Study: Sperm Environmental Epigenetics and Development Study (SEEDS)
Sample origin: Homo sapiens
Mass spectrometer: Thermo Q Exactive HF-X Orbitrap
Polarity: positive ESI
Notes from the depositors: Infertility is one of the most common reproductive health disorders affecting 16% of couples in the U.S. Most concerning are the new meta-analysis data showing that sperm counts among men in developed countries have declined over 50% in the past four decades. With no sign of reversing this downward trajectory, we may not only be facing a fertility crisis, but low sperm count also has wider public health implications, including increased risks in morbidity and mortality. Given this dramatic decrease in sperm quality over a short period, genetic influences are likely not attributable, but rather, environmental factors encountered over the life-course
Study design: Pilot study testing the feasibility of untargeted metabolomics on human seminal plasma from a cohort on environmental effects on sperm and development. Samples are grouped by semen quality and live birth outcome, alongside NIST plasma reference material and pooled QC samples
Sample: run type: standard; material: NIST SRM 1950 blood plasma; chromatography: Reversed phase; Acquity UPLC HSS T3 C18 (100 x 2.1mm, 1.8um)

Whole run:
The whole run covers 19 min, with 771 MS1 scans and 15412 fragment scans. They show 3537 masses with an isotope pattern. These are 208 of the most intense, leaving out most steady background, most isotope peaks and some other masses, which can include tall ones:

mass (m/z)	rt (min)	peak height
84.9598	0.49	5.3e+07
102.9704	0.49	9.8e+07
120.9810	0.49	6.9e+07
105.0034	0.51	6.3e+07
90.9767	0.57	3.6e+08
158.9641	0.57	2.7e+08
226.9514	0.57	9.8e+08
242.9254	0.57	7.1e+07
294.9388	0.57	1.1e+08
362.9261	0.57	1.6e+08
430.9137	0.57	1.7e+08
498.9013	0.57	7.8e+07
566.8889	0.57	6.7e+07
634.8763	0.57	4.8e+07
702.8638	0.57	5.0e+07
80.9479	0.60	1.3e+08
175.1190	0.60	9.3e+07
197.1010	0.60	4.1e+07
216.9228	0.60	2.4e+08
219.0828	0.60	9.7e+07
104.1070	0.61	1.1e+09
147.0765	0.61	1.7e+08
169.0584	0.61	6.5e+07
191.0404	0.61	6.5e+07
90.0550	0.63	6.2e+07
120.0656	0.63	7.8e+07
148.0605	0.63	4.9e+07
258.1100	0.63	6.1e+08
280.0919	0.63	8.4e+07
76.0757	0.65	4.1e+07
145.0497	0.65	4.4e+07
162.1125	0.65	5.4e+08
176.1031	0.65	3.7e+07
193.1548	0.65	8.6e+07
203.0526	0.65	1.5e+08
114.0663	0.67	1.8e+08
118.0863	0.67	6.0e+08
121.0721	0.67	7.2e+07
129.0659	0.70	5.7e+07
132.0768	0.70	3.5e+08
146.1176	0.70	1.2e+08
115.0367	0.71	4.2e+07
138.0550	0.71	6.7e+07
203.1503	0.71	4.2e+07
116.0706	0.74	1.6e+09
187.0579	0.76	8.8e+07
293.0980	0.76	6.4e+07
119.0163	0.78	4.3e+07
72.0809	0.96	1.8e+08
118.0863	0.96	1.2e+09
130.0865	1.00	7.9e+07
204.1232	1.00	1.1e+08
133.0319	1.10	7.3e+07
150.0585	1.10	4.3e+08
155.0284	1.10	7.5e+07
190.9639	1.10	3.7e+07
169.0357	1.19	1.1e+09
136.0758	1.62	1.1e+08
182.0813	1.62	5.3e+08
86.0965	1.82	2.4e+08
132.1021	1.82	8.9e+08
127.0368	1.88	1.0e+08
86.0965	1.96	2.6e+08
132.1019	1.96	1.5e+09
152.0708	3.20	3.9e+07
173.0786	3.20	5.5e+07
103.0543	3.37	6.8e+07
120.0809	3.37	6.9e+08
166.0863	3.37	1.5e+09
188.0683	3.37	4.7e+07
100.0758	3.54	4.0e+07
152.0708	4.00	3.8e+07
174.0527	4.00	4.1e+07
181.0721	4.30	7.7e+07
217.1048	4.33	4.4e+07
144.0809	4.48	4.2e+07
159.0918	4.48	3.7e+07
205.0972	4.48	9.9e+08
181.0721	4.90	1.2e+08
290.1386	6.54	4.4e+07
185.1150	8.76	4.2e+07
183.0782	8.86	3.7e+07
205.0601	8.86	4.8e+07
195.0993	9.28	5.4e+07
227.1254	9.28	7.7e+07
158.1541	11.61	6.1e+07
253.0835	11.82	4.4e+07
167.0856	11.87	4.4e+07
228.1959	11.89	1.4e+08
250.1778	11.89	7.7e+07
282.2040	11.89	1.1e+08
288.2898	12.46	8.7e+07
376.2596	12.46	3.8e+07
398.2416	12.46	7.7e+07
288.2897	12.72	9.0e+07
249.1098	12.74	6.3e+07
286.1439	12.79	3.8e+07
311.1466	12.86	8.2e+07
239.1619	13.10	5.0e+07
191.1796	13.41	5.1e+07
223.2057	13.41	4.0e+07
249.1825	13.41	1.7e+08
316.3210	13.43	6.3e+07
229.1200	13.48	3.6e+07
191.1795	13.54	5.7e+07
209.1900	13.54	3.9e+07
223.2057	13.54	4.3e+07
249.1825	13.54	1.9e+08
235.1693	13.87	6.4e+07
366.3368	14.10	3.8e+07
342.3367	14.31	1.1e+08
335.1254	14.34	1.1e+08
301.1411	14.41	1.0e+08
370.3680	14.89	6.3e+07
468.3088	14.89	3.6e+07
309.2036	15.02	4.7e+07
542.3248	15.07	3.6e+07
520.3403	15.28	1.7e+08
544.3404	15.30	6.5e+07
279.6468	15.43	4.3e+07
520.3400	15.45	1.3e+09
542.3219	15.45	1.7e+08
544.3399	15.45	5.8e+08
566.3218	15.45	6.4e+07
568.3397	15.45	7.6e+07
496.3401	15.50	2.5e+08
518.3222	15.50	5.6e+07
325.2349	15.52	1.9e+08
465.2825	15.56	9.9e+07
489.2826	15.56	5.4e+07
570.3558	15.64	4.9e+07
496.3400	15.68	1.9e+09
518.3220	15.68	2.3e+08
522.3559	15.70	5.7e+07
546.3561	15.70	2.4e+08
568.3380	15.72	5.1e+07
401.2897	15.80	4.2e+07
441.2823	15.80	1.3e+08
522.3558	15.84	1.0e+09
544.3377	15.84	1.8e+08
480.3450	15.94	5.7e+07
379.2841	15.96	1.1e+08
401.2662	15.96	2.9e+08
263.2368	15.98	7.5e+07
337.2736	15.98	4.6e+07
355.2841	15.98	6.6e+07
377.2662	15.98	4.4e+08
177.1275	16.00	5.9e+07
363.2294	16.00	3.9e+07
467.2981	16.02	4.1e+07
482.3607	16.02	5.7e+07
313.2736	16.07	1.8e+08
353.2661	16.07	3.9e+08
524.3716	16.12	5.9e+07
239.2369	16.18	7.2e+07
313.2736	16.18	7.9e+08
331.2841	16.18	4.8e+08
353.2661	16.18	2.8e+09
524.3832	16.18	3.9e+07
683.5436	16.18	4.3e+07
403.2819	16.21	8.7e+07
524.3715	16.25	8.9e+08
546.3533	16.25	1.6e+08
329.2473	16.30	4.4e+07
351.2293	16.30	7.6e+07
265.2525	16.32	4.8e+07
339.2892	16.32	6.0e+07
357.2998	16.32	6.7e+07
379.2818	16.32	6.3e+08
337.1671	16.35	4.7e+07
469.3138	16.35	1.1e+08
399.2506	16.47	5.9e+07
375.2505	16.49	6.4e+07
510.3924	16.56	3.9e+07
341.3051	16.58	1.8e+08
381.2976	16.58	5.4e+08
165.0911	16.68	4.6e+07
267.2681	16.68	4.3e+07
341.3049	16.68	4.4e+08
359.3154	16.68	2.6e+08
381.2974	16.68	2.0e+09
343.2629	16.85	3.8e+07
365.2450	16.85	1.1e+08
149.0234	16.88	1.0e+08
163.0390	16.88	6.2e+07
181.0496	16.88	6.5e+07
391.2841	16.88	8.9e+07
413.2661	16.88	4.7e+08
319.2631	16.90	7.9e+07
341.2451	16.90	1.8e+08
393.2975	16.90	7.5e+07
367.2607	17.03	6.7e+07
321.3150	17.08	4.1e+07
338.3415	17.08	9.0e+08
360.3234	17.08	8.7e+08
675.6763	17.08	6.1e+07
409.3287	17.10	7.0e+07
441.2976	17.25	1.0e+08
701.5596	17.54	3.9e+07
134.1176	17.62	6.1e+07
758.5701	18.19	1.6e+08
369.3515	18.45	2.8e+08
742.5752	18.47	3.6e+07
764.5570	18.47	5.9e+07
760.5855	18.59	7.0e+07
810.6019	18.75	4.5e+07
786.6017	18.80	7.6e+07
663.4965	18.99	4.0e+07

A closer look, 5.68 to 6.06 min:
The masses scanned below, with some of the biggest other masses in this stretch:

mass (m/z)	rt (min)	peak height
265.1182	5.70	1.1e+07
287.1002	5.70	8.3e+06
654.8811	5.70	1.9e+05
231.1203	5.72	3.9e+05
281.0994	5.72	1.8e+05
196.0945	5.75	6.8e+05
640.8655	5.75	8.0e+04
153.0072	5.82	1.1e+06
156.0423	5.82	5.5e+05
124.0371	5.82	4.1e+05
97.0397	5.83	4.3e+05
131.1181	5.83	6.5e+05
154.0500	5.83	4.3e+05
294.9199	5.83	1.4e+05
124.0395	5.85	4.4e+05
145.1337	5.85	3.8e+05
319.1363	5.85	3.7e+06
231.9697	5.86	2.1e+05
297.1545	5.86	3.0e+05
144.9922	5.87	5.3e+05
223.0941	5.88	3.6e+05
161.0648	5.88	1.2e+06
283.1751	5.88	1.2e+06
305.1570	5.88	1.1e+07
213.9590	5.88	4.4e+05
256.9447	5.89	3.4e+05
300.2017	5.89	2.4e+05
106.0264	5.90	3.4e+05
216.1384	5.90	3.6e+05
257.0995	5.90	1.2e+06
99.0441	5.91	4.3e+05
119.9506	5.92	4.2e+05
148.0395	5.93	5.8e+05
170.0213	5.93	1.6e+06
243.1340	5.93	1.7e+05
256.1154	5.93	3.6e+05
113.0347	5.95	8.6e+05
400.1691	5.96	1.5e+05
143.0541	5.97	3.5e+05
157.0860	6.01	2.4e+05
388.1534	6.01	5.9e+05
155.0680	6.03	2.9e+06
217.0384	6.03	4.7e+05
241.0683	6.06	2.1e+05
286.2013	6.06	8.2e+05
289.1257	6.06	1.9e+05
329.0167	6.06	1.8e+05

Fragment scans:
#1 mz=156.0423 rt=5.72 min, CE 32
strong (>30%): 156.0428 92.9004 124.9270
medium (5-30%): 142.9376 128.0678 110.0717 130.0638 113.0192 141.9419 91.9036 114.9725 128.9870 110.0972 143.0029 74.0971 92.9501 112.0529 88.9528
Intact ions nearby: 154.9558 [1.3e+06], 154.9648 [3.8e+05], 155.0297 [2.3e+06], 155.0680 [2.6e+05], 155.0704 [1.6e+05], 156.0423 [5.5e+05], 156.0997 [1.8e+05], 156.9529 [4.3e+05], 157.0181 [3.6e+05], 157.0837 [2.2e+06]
Unassigned. The spectrum may be mixed.

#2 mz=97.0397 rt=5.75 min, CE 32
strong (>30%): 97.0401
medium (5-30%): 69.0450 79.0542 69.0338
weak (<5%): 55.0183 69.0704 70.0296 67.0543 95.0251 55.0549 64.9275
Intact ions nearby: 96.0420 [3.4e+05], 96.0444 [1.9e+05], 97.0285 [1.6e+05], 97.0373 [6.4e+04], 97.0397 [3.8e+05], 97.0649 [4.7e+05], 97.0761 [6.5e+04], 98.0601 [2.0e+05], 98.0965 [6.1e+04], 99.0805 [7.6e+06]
Likely formula C4H4N2O ([M+H]+, ion C4H5N2O+).
Candidates for C4H4N2O [M+H]+, with the chance of each:
- 1H-imidazole-5-carbaldehyde, O=Cc1cnc[nH]1, p=46%
- something else, p=54%

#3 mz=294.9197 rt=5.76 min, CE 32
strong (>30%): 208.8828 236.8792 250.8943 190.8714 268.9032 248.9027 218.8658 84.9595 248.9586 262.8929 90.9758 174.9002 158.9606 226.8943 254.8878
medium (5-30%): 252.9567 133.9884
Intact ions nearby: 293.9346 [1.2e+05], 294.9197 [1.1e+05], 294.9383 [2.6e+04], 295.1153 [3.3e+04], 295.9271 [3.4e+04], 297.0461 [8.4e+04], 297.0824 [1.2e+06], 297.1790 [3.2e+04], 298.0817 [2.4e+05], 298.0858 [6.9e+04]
Reads as inorganic or metal-containing ion.

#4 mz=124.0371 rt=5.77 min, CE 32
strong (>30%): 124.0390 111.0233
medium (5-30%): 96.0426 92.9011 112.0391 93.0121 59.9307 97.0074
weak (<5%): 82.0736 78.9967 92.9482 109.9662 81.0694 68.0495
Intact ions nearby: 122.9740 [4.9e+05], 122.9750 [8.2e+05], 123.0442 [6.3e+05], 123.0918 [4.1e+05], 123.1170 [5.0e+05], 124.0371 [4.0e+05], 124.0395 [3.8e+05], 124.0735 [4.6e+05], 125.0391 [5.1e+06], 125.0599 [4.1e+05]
No confident match or formula. The spectrum may be mixed.

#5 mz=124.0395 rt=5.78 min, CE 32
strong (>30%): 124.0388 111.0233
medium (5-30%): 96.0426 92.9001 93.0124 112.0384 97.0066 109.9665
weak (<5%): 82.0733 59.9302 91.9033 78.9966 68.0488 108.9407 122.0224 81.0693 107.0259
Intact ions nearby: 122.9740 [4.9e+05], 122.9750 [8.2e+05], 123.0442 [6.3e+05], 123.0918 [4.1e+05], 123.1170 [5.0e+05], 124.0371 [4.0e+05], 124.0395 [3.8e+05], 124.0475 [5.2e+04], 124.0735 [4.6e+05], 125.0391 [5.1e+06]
Best ion formula, uncertain: C6H6NO2+. The call may need more than this one scan. The spectrum may be mixed.

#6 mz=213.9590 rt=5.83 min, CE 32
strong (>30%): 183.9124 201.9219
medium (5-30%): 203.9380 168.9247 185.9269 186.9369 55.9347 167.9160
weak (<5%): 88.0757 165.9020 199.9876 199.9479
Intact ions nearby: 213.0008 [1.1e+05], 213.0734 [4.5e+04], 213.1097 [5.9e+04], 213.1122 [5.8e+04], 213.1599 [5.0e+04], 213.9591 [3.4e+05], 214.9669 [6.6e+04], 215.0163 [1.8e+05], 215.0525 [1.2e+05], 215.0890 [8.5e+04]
Reads as inorganic or metal-containing ion.

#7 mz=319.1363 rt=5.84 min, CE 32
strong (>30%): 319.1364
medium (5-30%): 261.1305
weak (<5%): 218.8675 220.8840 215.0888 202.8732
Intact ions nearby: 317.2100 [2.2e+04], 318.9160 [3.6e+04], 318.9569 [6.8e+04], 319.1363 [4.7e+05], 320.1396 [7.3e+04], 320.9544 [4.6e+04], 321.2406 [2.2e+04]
Composition C12H24NaO8+; not identified further.

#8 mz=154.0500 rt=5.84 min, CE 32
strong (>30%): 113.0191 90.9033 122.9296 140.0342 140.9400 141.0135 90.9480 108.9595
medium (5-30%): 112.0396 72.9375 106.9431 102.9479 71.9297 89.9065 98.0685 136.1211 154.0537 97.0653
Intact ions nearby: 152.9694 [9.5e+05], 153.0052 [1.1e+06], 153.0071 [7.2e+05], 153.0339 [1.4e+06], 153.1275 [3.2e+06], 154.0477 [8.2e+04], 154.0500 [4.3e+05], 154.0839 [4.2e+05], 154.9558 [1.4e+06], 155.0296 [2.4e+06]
Best ion formula, uncertain: C7H8NO3+. Some main peaks are unassigned, so the spectrum may be mixed. The spectrum may be mixed.

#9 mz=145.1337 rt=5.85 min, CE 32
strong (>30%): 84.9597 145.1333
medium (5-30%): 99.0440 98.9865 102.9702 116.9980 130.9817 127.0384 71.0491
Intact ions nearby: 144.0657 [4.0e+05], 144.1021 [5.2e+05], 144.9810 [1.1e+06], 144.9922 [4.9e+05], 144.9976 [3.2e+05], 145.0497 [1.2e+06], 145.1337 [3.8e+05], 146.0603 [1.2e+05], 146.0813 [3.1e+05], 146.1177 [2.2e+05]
Best ion formula, uncertain: C7H17N2O+. Some main peaks are unassigned, so the spectrum may be mixed. The spectrum may be mixed.

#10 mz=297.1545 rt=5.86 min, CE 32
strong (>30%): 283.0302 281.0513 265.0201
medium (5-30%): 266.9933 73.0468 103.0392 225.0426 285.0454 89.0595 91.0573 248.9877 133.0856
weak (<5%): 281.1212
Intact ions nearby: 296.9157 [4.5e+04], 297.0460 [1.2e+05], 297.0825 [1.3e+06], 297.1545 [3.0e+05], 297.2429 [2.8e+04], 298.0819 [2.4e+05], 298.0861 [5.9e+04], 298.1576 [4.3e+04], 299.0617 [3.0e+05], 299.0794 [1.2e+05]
Reads as metal adduct ion. The spectrum may be mixed.

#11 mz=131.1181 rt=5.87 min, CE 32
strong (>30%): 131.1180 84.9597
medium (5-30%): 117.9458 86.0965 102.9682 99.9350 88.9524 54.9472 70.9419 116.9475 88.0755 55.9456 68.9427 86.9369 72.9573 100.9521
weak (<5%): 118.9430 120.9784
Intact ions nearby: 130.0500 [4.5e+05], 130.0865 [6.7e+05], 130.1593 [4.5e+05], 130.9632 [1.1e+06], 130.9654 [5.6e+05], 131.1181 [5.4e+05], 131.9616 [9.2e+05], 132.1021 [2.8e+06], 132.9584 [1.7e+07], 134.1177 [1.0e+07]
Reads as inorganic or metal-containing ion. The spectrum may be mixed.

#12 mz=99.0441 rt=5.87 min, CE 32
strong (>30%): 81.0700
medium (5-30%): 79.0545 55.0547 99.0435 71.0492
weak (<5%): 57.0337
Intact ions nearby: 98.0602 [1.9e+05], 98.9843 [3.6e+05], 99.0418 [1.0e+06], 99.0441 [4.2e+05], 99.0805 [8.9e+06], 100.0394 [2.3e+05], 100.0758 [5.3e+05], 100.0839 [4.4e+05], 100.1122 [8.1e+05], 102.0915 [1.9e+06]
Likely formula C5H6O2 ([M+H]+, ion C5H7O2+). The spectrum may be mixed.

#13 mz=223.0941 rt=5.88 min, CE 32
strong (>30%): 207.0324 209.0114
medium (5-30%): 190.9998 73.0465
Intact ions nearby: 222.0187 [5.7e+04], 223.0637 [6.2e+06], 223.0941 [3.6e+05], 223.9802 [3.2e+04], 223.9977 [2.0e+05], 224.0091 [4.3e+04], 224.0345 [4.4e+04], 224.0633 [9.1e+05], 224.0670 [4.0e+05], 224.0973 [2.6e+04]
Reads as siloxane background ion. The spectrum may be mixed.

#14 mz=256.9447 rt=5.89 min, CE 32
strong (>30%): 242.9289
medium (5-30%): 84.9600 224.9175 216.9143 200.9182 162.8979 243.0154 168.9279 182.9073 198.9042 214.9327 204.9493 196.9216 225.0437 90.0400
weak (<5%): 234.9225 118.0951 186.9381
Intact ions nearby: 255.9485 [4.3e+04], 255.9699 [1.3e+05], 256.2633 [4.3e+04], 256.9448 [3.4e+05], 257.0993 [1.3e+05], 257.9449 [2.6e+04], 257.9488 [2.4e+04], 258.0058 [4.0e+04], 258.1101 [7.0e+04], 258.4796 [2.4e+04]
Reads as inorganic or metal-containing ion.

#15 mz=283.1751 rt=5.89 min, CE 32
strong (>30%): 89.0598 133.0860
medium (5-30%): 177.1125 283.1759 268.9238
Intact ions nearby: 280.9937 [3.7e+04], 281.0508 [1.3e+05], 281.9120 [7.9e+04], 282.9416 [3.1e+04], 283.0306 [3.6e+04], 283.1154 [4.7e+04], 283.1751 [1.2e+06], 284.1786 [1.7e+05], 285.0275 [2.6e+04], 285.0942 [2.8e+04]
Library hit: Hexaethylene glycol; C12H26O7; [M+H]+; OCCOCCOCCOCCOCCOCCO.

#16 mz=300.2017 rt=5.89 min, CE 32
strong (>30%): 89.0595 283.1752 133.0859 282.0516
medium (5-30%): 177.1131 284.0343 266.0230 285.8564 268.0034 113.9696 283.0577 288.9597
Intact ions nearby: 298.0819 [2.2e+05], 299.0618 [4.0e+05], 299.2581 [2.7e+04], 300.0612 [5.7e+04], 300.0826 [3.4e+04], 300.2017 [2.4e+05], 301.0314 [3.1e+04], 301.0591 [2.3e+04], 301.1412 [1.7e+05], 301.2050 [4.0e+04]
Mass differences fit NH3 to 283.1752. Tentatively Hexaethylene glycol, OCCOCCOCCOCCOCCOCCO (C12H26O7, [M+NH4]+). Another ion of the same compound would help confirm this.

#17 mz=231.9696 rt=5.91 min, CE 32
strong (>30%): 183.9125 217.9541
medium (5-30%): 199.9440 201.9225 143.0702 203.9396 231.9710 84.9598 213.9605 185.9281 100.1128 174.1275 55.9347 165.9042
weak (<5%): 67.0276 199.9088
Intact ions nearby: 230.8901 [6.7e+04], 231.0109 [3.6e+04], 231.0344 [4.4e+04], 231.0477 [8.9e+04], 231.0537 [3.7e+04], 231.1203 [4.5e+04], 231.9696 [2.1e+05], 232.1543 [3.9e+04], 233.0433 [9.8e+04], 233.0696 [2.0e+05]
Reads as inorganic or metal-containing ion.

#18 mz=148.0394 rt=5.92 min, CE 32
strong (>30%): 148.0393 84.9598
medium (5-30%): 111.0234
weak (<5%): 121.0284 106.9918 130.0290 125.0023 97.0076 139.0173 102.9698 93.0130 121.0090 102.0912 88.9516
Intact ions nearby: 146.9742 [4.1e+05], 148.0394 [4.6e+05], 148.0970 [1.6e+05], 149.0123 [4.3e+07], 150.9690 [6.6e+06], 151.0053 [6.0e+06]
Reads as calcium adduct ion (CaC2H10N3O2+). The spectrum may be mixed.

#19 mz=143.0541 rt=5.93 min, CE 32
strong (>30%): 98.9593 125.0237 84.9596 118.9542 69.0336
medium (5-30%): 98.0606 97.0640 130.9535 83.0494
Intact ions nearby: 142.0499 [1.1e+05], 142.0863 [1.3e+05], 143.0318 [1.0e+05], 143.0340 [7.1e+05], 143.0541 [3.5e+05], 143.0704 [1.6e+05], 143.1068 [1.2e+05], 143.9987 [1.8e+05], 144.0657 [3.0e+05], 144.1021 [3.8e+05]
Low-mass fragments fit 83.0494 C5H7O+, 69.0336 C4H5O+. The spectrum may be mixed.

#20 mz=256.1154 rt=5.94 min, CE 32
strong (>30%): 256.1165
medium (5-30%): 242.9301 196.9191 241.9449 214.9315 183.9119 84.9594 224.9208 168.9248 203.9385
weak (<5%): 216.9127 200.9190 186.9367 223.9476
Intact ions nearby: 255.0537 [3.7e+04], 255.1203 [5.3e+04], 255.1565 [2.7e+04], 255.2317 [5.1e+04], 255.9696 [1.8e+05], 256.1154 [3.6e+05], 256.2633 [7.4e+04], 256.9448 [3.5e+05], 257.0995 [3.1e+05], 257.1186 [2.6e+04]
Best ion formula, uncertain: C10H19NNaO5+. Another ion of the same compound would help confirm this.

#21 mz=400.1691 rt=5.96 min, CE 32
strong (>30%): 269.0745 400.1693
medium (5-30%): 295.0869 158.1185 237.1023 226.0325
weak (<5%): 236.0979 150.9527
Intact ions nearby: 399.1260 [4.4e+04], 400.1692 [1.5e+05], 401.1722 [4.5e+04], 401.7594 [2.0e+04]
Assigned product ions: 269.0745 C15H13N2OS+, 158.1185 C8H16NO2+. Tentatively 7-Hydroxy Quetiapine, OCCOCCN1CCN(C2=Nc3ccc(O)cc3Sc3ccccc32)CC1 (C21H25N3O3S, [M+H]+).
Candidates for C21H25N3O3S [M+H]+, with the chance of each:
- 7-Hydroxy Quetiapine, OCCOCCN1CCN(C2=Nc3ccc(O)cc3Sc3ccccc32)CC1, p=68%
- Quetiapine Sulfoxide, [O-][S+]1c2ccccc2N=C(N2CCN(CCOCCO)CC2)c2ccccc21, p=6%
- OCCOCCN1CCN(C2=Nc3cc(O)ccc3Sc3ccccc32)CC1, p=4%
- something else, p=22%

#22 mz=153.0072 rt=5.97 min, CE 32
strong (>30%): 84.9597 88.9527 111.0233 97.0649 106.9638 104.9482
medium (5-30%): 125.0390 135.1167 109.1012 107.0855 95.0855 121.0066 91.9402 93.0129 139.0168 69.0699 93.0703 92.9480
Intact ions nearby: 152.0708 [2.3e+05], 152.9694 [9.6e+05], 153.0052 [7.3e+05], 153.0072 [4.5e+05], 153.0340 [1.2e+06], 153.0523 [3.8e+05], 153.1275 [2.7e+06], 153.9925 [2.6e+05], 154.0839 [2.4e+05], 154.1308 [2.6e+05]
Not annotated. The spectrum may be mixed.

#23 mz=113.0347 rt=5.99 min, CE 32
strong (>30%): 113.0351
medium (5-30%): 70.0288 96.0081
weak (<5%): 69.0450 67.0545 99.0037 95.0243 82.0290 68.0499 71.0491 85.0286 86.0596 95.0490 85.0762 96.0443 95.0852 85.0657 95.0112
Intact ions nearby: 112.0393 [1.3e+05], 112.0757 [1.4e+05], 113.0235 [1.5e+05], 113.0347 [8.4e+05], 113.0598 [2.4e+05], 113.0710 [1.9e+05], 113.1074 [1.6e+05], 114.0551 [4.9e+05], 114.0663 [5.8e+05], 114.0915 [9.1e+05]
Mass differences fit NH3 to 96.0081, HNCO to 70.0288. Tentatively Uracil, O=c1cc[nH]c(=O)[nH]1 (C4H4N2O2, [M+H]+). The spectrum may be mixed.
Candidates for C4H4N2O2 [M+H]+, with the chance of each:
- Uracil, O=c1cc[nH]c(=O)[nH]1, p=66%
- something else, p=34%

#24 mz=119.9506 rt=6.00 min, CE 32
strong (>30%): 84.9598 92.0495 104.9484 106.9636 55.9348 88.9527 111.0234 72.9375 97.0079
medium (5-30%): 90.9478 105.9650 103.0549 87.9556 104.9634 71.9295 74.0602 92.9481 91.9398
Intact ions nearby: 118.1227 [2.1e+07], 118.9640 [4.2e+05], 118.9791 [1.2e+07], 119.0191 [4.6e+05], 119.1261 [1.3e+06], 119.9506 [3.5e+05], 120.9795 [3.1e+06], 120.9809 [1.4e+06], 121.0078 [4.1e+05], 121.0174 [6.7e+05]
Reads as inorganic or metal-containing ion. The spectrum may be mixed.

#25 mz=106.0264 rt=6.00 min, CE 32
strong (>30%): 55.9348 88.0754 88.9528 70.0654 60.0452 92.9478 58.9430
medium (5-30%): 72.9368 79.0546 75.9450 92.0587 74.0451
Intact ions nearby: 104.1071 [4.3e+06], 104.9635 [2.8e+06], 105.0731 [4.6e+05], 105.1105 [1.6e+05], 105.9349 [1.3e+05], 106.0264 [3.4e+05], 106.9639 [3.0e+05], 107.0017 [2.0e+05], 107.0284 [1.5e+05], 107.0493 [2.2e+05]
Unknown. The spectrum may be mixed.

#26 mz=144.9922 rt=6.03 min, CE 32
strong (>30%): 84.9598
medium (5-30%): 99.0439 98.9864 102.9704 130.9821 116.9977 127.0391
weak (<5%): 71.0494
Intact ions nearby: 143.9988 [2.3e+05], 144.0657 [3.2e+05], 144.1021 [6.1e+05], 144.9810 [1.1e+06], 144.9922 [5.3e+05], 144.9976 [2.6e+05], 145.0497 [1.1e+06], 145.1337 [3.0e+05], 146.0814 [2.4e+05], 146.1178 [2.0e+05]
Reads as inorganic or metal-containing ion. The spectrum may be mixed.

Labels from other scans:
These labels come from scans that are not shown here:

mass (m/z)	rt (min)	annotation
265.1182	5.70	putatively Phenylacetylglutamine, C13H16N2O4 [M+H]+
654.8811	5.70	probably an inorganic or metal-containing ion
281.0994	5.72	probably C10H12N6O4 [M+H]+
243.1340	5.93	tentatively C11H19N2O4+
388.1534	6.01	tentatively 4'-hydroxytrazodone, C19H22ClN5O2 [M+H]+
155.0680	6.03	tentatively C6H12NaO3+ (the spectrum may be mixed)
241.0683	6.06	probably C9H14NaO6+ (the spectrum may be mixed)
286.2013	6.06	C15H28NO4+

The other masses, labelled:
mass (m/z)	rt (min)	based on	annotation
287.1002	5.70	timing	probably [M+Na]+ of the molecule that gives 265.1182 (putatively Phenylacetylglutamine)
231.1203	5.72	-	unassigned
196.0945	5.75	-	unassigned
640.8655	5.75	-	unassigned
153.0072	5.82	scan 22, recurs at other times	unassigned (perhaps background, or a peak's tail)
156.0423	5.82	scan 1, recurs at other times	unassigned (perhaps background, or a peak's tail)
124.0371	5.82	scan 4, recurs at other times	unassigned (perhaps background, or a peak's tail)
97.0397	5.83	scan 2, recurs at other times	probably C4H4N2O [M+H]+ (perhaps background, or a peak's tail)
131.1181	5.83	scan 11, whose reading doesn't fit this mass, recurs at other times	unassigned (perhaps background, or a peak's tail)
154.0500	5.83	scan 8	tentatively C7H8NO3+ (the spectrum may be mixed)
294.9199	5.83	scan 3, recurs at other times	probably an inorganic or metal-containing ion (perhaps background, or a peak's tail)
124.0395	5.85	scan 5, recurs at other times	tentatively C6H6NO2+ (the spectrum may be mixed) (perhaps background, or a peak's tail)
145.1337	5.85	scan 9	tentatively C7H17N2O+ (the spectrum may be mixed)
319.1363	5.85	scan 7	C12H24NaO8+
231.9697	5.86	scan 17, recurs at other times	probably an inorganic or metal-containing ion (perhaps background, or a peak's tail)
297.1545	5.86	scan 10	probably a metal adduct ion
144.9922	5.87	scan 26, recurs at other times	probably an inorganic or metal-containing ion (perhaps background, or a peak's tail)
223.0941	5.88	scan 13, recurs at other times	probably a siloxane background ion (perhaps background, or a peak's tail)
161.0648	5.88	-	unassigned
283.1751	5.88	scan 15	putatively Hexaethylene glycol, C12H26O7 [M+H]+, usually a lab contaminant
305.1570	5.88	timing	probably [M+Na]+ of the molecule that gives 283.1751 (putatively Hexaethylene glycol), usually a lab contaminant
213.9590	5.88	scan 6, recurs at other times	probably an inorganic or metal-containing ion (perhaps background, or a peak's tail)
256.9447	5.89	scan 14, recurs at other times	probably an inorganic or metal-containing ion (perhaps background, or a peak's tail)
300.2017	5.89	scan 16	tentatively Hexaethylene glycol, C12H26O7 [M+NH4]+, usually a lab contaminant
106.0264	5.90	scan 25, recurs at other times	unassigned (perhaps background, or a peak's tail)
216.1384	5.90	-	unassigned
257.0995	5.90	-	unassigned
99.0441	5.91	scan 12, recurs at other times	probably C5H6O2 [M+H]+ (the spectrum may be mixed) (perhaps background, or a peak's tail)
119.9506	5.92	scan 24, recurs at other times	probably an inorganic or metal-containing ion (perhaps background, or a peak's tail)
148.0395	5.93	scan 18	probably a calcium adduct ion
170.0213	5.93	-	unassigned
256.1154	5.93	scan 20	tentatively C10H19NNaO5+
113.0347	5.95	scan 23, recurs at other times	tentatively Uracil, C4H4N2O2 [M+H]+ (the spectrum may be mixed) (perhaps background, or a peak's tail)
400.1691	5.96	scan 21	tentatively 7-Hydroxy Quetiapine, C21H25N3O3S [M+H]+
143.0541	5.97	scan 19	unassigned
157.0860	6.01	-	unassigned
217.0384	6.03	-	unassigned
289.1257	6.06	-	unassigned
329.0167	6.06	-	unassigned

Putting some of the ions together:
- At 5.70 min, 2 masses probably come from one molecule, putatively Phenylacetylglutamine (C13H16N2O4): 265.1182 [M+H]+ and 287.1002 [M+Na]+.
- At 5.88 min, 2 masses probably come from one molecule, putatively Hexaethylene glycol (C12H26O7), usually a lab contaminant: 283.1751 [M+H]+ and 305.1570 [M+Na]+.